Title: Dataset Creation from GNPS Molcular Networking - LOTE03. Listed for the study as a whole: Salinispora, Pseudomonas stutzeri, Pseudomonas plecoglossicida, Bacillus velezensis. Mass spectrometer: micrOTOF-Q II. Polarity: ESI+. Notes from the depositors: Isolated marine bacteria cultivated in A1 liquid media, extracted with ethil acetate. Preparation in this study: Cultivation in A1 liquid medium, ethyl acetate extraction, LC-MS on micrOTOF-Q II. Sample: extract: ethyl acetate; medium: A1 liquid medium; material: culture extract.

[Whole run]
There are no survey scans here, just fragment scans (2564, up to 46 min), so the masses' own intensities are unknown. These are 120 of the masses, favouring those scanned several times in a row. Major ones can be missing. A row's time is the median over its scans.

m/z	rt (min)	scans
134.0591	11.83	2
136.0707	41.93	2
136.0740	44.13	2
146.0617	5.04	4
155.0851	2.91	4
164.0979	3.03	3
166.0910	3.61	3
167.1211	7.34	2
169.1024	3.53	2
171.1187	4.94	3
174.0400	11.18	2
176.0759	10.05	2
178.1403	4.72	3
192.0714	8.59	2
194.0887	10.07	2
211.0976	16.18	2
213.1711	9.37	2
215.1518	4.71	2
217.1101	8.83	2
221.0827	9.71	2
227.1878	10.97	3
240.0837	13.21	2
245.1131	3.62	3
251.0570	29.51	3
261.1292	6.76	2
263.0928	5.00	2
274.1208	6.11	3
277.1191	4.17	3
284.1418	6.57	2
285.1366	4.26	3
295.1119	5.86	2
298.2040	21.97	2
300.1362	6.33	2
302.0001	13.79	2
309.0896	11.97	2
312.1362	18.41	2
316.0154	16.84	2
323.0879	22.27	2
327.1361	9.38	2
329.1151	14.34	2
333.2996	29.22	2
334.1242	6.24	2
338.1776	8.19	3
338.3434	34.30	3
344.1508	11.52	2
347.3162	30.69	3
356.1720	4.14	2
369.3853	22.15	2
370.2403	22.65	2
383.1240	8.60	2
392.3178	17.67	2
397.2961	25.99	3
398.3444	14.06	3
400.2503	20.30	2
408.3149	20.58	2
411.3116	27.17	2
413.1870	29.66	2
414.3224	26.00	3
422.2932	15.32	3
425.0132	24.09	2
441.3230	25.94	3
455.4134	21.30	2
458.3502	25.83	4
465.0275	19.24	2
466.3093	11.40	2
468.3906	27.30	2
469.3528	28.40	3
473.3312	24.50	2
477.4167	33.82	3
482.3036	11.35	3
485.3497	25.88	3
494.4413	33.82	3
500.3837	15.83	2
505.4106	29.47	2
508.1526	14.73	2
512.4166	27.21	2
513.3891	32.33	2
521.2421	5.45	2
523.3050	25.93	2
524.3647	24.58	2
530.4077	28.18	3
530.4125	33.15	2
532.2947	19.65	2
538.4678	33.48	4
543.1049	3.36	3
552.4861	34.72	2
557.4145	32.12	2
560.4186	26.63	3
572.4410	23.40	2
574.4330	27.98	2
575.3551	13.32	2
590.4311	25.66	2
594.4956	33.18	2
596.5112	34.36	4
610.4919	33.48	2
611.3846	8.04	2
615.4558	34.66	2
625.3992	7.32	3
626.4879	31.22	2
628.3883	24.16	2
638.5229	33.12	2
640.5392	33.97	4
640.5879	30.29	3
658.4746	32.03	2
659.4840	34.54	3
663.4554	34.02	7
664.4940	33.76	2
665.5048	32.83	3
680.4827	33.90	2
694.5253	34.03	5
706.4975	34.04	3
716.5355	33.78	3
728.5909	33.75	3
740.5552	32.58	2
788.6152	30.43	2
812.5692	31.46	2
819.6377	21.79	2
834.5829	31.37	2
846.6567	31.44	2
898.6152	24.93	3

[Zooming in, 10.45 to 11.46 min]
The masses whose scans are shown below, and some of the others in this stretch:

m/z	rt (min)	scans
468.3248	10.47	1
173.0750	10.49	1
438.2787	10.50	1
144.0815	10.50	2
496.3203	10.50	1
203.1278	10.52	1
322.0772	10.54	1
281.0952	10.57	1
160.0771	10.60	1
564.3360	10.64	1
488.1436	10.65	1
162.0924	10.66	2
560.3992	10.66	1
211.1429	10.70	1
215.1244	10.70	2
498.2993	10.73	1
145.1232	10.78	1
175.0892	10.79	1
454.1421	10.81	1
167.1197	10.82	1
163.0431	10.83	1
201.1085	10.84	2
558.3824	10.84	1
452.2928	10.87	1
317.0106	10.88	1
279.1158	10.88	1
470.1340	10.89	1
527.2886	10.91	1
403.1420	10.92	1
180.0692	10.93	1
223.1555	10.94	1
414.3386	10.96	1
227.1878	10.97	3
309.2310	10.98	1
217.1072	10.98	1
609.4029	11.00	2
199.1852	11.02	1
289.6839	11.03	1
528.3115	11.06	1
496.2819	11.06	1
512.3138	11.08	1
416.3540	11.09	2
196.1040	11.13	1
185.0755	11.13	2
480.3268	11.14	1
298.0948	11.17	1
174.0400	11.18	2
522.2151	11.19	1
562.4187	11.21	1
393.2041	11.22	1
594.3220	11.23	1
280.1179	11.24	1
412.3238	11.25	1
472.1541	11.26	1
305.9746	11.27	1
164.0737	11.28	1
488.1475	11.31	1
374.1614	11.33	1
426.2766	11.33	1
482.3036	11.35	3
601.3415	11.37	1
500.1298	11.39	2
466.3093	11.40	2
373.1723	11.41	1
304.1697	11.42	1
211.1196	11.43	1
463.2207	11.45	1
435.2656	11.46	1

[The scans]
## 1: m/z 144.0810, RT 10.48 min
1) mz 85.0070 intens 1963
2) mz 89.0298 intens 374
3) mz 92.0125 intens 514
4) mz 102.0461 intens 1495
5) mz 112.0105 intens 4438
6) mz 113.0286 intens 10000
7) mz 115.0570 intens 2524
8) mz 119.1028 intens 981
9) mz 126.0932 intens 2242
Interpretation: Tentative composition C10H10N+. This ion alone may not settle the call. Some main peaks are unassigned, so the spectrum may be mixed.

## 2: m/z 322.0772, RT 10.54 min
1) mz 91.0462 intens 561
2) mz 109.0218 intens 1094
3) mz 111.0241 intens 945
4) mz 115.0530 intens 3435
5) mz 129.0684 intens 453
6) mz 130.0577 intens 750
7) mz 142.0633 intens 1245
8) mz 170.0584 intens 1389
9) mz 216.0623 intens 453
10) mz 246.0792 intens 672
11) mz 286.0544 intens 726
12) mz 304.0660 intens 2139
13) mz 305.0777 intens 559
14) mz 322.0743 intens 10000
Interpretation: Tentative composition C11H16NO10+. The call may need more than this one scan.
Peaks: 115.0530 C9H7+; 286.0544 C11H12NO8+; 304.0660 C11H14NO9+; 322.0743 precursor

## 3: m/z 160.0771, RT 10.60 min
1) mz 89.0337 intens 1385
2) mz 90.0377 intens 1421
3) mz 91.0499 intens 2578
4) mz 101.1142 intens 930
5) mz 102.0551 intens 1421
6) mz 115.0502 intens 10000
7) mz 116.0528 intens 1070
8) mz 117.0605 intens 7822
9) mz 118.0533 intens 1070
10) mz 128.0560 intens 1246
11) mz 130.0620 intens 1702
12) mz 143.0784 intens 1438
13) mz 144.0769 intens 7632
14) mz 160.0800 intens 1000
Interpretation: Tentative composition C10H10NO+. Some main peaks are unassigned, so the spectrum may be mixed.

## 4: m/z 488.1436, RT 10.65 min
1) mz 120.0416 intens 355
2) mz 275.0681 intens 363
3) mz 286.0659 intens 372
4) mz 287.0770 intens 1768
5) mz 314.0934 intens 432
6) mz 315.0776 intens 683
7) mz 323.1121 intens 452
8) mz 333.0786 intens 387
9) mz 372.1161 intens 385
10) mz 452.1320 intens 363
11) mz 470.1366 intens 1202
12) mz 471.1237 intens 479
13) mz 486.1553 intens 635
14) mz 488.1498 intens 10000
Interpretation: Candidate ion formulas, none certain: C23H23FN3O8+, score 0.20. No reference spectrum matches.

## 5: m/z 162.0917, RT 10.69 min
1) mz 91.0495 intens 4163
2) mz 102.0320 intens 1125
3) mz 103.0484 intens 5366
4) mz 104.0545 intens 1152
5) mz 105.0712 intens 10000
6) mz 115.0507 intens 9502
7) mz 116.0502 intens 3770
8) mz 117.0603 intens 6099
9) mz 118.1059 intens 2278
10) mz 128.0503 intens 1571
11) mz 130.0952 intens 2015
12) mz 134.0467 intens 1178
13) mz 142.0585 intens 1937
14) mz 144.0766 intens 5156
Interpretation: Likely formula C10H11NO ([M+H]+, ion C10H12NO+). Some main peaks are unassigned, so the spectrum may be mixed.

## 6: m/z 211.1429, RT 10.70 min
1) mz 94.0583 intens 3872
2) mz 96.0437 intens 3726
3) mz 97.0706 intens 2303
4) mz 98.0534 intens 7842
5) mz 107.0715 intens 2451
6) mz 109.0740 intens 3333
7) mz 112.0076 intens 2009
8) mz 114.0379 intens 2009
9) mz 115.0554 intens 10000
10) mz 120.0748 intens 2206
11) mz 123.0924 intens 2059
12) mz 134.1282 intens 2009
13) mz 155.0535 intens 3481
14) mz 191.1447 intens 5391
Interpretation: Fragments with one fitting formula: 134.1282 C5H16N3O+, 123.0924 C7H11N2+. No confident formula. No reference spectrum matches.

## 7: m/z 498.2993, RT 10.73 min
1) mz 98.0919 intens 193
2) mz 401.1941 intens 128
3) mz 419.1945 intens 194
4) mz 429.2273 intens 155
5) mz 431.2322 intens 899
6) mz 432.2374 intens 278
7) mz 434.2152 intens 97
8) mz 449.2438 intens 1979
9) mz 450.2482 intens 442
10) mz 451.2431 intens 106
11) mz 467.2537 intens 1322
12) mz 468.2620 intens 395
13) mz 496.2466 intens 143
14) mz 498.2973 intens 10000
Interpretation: Tentative composition C28H40N3O5+.
Peaks: 431.2322 C27H31N2O3+; 449.2438 C27H33N2O4+; 467.2537 C27H35N2O5+; 498.2973 precursor

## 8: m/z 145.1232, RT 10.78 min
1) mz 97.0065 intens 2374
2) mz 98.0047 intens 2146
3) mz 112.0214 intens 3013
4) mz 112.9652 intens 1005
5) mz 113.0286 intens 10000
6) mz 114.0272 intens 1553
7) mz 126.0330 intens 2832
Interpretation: Likely formula C8H16O2 ([M+H]+, ion C8H17O2+). Some main peaks are unassigned, so the spectrum may be mixed.

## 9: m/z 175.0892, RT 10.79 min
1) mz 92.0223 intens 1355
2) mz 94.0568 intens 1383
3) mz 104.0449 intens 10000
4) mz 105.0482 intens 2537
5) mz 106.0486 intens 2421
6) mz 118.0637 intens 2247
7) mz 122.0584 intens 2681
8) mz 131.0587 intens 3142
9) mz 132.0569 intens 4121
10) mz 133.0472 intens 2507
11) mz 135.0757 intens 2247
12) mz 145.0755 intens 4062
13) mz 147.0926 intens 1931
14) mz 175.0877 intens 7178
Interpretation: Neutral losses: CO to 147.0926. No confident formula. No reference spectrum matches.

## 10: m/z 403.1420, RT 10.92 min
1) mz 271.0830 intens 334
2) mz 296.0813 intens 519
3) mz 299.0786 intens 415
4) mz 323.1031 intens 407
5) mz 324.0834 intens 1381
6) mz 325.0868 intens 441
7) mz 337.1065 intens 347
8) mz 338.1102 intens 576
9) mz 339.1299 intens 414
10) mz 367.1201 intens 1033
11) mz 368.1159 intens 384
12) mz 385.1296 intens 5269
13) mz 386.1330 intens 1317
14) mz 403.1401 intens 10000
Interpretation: Neutral losses: H2O to 385.1296, 2 H2O to 367.1201. Candidate ion formulas, none certain: C20H18F3N4O2+, score 0.44. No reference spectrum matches.

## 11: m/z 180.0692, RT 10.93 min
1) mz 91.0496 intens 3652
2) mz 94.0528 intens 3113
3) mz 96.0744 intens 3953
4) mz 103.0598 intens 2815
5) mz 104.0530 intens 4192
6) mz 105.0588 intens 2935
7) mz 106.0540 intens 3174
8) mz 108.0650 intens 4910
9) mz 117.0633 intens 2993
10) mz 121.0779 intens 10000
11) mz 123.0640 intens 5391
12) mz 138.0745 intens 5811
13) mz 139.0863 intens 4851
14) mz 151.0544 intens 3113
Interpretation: Fragments with one fitting formula: 108.0650 C3H10NO3+. No confident formula. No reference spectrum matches.

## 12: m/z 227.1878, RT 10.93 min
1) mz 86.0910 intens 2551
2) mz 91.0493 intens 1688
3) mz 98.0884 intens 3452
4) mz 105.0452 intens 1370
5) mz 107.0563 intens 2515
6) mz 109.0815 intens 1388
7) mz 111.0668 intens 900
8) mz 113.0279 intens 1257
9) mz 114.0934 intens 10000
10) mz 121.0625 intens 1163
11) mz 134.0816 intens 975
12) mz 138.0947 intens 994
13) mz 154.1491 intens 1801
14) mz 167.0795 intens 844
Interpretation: No confident formula. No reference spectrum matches.

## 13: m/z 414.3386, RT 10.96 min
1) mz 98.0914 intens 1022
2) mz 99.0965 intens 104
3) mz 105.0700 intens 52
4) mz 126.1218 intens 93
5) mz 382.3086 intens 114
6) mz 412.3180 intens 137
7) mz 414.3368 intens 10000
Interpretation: Likely formula C27H43NO2 ([M+H]+, ion C27H44NO2+).

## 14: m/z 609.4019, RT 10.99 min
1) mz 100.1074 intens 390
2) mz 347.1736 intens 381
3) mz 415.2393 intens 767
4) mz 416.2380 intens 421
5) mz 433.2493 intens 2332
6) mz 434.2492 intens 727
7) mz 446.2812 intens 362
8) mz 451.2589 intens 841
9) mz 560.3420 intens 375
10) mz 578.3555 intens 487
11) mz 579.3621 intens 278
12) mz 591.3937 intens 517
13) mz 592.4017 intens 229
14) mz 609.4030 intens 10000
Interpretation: Neutral losses: H2O to 591.3937, CH5N to 578.3555. No confident formula. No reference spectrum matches.

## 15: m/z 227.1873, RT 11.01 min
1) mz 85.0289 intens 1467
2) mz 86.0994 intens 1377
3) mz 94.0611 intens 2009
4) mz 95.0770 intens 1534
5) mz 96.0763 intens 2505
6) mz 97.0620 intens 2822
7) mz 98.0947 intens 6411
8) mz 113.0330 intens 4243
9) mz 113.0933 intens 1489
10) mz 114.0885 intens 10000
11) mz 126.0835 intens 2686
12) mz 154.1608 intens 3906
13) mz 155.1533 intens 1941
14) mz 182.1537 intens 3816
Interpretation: Fragments with one fitting formula: 155.1533 C9H19N2+, 154.1608 C10H20N+. No confident formula. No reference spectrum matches.

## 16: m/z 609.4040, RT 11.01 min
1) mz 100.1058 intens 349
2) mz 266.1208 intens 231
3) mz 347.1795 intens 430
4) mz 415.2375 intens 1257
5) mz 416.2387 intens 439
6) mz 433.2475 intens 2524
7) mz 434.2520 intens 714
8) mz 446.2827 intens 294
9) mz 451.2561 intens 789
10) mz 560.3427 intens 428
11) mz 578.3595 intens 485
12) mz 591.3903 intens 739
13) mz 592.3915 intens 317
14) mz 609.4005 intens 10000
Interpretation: Neutral losses: H2O to 591.3903, CH5N to 578.3595. No confident formula. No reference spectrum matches.

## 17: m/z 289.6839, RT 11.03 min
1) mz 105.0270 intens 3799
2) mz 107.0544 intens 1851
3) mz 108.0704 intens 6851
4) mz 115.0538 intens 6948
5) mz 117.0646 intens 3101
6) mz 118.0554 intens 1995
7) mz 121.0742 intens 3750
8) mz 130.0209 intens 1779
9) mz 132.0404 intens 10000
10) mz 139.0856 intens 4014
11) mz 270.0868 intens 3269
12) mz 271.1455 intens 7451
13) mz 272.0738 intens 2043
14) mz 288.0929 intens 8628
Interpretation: No confident formula. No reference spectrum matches.

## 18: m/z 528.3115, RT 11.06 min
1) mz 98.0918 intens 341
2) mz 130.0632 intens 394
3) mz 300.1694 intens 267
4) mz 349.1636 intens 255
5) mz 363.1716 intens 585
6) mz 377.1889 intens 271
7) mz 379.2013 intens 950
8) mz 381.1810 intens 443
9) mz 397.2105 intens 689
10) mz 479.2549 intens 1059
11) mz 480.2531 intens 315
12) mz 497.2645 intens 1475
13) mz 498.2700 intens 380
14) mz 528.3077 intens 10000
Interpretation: Neutral losses: CH5N to 497.2645. Candidate ion formulas, none certain: C27H47NO7P+, score 0.31. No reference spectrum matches.

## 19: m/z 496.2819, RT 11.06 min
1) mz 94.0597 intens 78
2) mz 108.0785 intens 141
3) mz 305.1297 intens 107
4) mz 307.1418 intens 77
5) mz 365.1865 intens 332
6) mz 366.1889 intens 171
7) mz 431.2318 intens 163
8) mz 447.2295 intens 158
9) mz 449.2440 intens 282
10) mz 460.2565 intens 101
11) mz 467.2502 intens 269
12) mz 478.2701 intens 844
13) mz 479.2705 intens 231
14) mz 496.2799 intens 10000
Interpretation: Tentative composition C28H38N3O5+.
Peaks: 305.1297 C19H17N2O2+; 365.1865 C22H25N2O3+; 366.1889 C26H24NO+; 431.2318 C27H31N2O3+; 447.2295 C27H31N2O4+; 449.2440 C27H33N2O4+; 460.2565 C28H34N3O3+; 467.2502 C27H35N2O5+; 478.2701 C28H36N3O4+; 496.2799 precursor

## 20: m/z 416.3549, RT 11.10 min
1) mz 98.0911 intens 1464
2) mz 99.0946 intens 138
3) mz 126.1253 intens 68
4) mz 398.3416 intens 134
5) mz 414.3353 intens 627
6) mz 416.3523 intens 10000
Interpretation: Composition C27H46NO2+; not identified further. This scan alone may not settle the call.

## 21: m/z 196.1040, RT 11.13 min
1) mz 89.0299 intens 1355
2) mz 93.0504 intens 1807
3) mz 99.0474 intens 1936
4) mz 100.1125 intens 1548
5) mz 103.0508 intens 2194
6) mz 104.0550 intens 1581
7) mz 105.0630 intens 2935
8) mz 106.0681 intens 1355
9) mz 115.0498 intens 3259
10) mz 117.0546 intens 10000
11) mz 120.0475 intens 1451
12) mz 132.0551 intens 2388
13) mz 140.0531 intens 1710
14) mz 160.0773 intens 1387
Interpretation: No confident formula. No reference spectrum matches.

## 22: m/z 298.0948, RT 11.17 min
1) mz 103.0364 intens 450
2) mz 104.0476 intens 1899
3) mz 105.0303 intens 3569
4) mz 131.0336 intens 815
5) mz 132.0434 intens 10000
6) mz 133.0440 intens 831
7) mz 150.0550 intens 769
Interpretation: No confident formula. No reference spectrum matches.

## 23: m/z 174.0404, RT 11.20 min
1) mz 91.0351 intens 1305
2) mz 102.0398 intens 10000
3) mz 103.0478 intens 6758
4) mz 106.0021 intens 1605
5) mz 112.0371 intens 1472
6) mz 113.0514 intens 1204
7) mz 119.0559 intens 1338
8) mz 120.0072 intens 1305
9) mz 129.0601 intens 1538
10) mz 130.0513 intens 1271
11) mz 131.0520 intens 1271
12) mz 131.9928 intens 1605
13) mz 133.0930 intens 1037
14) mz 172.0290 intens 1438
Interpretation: Neutral losses: C3H6 to 131.9928, 3 H2O to 120.0072. No confident formula. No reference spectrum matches.

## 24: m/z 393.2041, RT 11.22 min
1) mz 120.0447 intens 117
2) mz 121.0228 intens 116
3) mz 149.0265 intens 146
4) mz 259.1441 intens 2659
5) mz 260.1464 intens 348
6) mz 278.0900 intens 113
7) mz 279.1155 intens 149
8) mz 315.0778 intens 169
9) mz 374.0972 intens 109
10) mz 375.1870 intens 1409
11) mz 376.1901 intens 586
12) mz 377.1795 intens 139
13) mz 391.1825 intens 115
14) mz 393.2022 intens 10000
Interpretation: Likely formula C20H28N2O6 ([M+H]+, ion C20H29N2O6+).
Peaks: 120.0447 C7H6NO+; 259.1441 C15H19N2O2+; 279.1155 C17H15N2O2+; 393.2022 precursor
Ranked candidates for C20H28N2O6 [M+H]+: Hunanamycin A, Cc1cc2c3c(c1C)C(C)(C)CCn3c(=O)c(=O)n2CC(O)C(O)C(O)CO 38%; Cc1cc2nc(OCC(O)C(O)C(O)CO)c(=O)n3c2c(c1C)C(C)(C)CC3 22%; not listed 40%

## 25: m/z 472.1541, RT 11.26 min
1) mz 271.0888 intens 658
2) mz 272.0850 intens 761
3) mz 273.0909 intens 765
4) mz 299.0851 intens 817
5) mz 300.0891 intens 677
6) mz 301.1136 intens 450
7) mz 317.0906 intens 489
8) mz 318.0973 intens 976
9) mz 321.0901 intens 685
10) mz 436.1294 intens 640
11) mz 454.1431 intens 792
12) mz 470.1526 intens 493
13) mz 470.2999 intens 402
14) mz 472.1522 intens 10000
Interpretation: Neutral losses: H2O to 454.1431, 2 H2O to 436.1294. Candidate ion formulas, none certain: C24H27NO7P+, score 0.40. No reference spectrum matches.

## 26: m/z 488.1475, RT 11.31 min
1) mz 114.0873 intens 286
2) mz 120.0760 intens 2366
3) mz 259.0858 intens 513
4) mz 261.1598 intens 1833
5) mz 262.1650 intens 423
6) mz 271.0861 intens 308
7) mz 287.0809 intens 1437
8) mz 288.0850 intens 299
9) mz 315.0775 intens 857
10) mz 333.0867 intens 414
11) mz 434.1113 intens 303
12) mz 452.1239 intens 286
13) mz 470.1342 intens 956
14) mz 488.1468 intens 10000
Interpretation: Neutral losses: H2O to 470.1342, 2 H2O to 452.1239, 3 H2O to 434.1113. Candidate ion formulas, none certain: C26H22N3O7+, score 0.33. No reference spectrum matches.

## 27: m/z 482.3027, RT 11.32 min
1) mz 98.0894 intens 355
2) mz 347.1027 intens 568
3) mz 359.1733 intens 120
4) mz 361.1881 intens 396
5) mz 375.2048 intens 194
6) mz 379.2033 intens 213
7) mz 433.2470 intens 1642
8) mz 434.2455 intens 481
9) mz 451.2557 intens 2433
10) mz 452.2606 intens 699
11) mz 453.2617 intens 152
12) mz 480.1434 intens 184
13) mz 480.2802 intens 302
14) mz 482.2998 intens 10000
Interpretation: Tentative composition C28H40N3O4+.
Peaks: 379.2033 C23H27N2O3+; 433.2470 C27H33N2O3+; 434.2455 C26H32N3O3+; 451.2557 C27H35N2O4+; 482.2998 precursor
Ranked candidates for C28H39N3O4 [M+H]+: Citrinadin B, CNC12CN3C(C)CCCC3CC1(O)C(C)(C)C1(C2)C(=O)Nc2c(C(=O)C3OC3(C)C)cccc21 33%; not listed 67%

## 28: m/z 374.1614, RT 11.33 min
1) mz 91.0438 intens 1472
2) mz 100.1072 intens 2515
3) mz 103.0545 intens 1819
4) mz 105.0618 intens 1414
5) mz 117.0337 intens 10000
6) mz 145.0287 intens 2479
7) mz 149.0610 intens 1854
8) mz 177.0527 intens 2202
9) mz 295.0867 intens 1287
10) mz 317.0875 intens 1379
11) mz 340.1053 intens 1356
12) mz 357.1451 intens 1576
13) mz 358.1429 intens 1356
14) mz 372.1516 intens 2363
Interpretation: Tentative composition C20H24NO6+.
Peaks: 103.0545 C8H7+; 117.0337 C8H5O+; 145.0287 C9H5O2+; 149.0610 C9H9O2+
Ranked candidates for C20H23NO6 [M+H]+: COc1cc(C=CC(=O)NCCc2cc(OC)c(O)c(OC)c2)ccc1O 36%; not listed 64%

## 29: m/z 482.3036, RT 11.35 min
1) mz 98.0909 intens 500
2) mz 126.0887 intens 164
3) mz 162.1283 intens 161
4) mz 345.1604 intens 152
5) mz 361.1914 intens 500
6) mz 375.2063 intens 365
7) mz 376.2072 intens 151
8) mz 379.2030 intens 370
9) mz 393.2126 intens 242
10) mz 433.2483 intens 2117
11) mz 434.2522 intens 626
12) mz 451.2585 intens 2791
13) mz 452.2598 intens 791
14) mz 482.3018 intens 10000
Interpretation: Tentative composition C28H40N3O4+.
Peaks: 162.1283 C11H16N+; 379.2030 C23H27N2O3+; 433.2483 C27H33N2O3+; 451.2585 C27H35N2O4+; 482.3018 precursor
Ranked candidates for C28H39N3O4 [M+H]+: Citrinadin B, CNC12CN3C(C)CCCC3CC1(O)C(C)(C)C1(C2)C(=O)Nc2c(C(=O)C3OC3(C)C)cccc21 34%; not listed 66%

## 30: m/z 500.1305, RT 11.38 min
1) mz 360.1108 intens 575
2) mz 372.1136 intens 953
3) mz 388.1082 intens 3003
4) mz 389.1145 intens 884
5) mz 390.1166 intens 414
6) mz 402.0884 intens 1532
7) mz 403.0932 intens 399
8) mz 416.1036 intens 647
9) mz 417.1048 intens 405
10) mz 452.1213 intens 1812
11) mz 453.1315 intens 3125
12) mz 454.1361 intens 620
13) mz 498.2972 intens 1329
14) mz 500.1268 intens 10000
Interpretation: Candidate ion formulas, none certain: C27H22N3O5S+, score 0.10. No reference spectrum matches.

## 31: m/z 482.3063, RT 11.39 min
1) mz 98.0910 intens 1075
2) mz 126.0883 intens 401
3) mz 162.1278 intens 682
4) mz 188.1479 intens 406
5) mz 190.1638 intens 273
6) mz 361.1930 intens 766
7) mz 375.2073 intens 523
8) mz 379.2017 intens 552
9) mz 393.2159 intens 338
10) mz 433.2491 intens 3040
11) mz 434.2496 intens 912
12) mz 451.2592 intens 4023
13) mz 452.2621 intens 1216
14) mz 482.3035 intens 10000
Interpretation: Tentative composition C28H40N3O4+.
Peaks: 162.1278 C11H16N+; 379.2017 C23H27N2O3+; 393.2159 C24H29N2O3+; 433.2491 C27H33N2O3+; 451.2592 C27H35N2O4+; 482.3035 precursor
Ranked candidates for C28H39N3O4 [M+H]+: Citrinadin B, CNC12CN3C(C)CCCC3CC1(O)C(C)(C)C1(C2)C(=O)Nc2c(C(=O)C3OC3(C)C)cccc21 34%; not listed 66%

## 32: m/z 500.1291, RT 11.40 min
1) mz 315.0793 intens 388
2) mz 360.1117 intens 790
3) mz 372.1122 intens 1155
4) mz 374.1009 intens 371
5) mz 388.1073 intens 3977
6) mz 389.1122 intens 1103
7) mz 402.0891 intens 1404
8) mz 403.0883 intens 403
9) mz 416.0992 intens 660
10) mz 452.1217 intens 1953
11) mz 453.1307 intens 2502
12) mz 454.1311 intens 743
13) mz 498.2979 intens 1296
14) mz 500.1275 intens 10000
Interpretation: Neutral losses: CH4S to 452.1217. Candidate ion formulas, none certain: C28H23NO6P+, score 0.13. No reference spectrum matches.

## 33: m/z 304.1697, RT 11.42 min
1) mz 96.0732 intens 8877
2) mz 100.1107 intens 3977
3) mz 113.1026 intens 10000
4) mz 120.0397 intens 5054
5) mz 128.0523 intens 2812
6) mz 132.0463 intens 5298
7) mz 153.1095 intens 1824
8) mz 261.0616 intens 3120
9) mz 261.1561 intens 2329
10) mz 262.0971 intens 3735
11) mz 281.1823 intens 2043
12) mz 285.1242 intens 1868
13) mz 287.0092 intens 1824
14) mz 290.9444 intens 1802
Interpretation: Fragments with one fitting formula: 100.1107 C6H14N+. No confident formula. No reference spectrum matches.

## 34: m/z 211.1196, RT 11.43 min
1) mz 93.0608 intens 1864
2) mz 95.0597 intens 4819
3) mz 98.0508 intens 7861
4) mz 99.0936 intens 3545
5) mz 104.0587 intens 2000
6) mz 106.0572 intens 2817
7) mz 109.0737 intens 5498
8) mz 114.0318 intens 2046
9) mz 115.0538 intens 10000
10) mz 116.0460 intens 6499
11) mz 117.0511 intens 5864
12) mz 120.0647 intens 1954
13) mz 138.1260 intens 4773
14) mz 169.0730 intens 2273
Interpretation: Neutral losses: C3H6 to 169.0730. No confident formula. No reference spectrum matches.

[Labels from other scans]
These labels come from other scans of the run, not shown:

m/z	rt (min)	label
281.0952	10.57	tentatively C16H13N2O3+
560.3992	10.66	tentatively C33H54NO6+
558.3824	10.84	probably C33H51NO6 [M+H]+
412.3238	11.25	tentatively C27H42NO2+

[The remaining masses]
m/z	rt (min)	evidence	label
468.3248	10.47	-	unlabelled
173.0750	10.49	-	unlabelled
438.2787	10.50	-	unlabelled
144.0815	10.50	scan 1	tentatively C10H10N+ (the spectrum may be mixed)
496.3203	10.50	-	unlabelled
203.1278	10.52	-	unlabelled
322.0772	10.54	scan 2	tentatively C11H16NO10+
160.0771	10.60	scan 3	tentatively C10H10NO+ (the spectrum may be mixed)
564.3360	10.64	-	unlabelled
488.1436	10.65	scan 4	unlabelled
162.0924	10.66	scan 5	probably C10H11NO [M+H]+ (the spectrum may be mixed)
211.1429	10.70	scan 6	unlabelled
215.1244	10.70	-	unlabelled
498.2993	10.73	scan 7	tentatively C28H40N3O5+
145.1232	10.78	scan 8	probably C8H16O2 [M+H]+ (the spectrum may be mixed)
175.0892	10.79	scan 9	unlabelled
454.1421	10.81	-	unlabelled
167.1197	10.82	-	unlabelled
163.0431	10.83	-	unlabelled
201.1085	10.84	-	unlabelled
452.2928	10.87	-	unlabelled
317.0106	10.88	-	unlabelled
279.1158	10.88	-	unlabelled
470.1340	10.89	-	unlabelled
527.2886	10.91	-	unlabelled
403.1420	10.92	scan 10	unlabelled
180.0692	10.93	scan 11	unlabelled
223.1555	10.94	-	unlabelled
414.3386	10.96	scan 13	probably C27H43NO2 [M+H]+
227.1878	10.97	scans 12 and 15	unlabelled
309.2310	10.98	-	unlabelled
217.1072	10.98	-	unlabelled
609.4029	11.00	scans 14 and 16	unlabelled
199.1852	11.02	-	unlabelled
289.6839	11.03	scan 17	unlabelled
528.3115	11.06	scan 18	unlabelled
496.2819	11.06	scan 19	tentatively C28H38N3O5+
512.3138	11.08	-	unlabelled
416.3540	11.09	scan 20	probably C27H46NO2+
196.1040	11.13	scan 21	unlabelled
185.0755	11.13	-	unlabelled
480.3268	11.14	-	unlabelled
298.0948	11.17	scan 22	unlabelled
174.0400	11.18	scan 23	unlabelled
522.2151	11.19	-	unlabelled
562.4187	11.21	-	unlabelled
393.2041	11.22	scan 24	probably C20H28N2O6 [M+H]+
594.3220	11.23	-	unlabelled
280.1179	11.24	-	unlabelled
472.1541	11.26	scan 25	unlabelled
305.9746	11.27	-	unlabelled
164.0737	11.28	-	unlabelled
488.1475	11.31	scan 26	unlabelled
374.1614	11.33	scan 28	tentatively C20H24NO6+
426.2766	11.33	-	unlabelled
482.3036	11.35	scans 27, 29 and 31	tentatively C28H40N3O4+
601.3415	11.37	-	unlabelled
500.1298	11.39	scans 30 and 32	unlabelled
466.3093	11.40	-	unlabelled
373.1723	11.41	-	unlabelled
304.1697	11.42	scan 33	unlabelled
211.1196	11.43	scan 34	unlabelled
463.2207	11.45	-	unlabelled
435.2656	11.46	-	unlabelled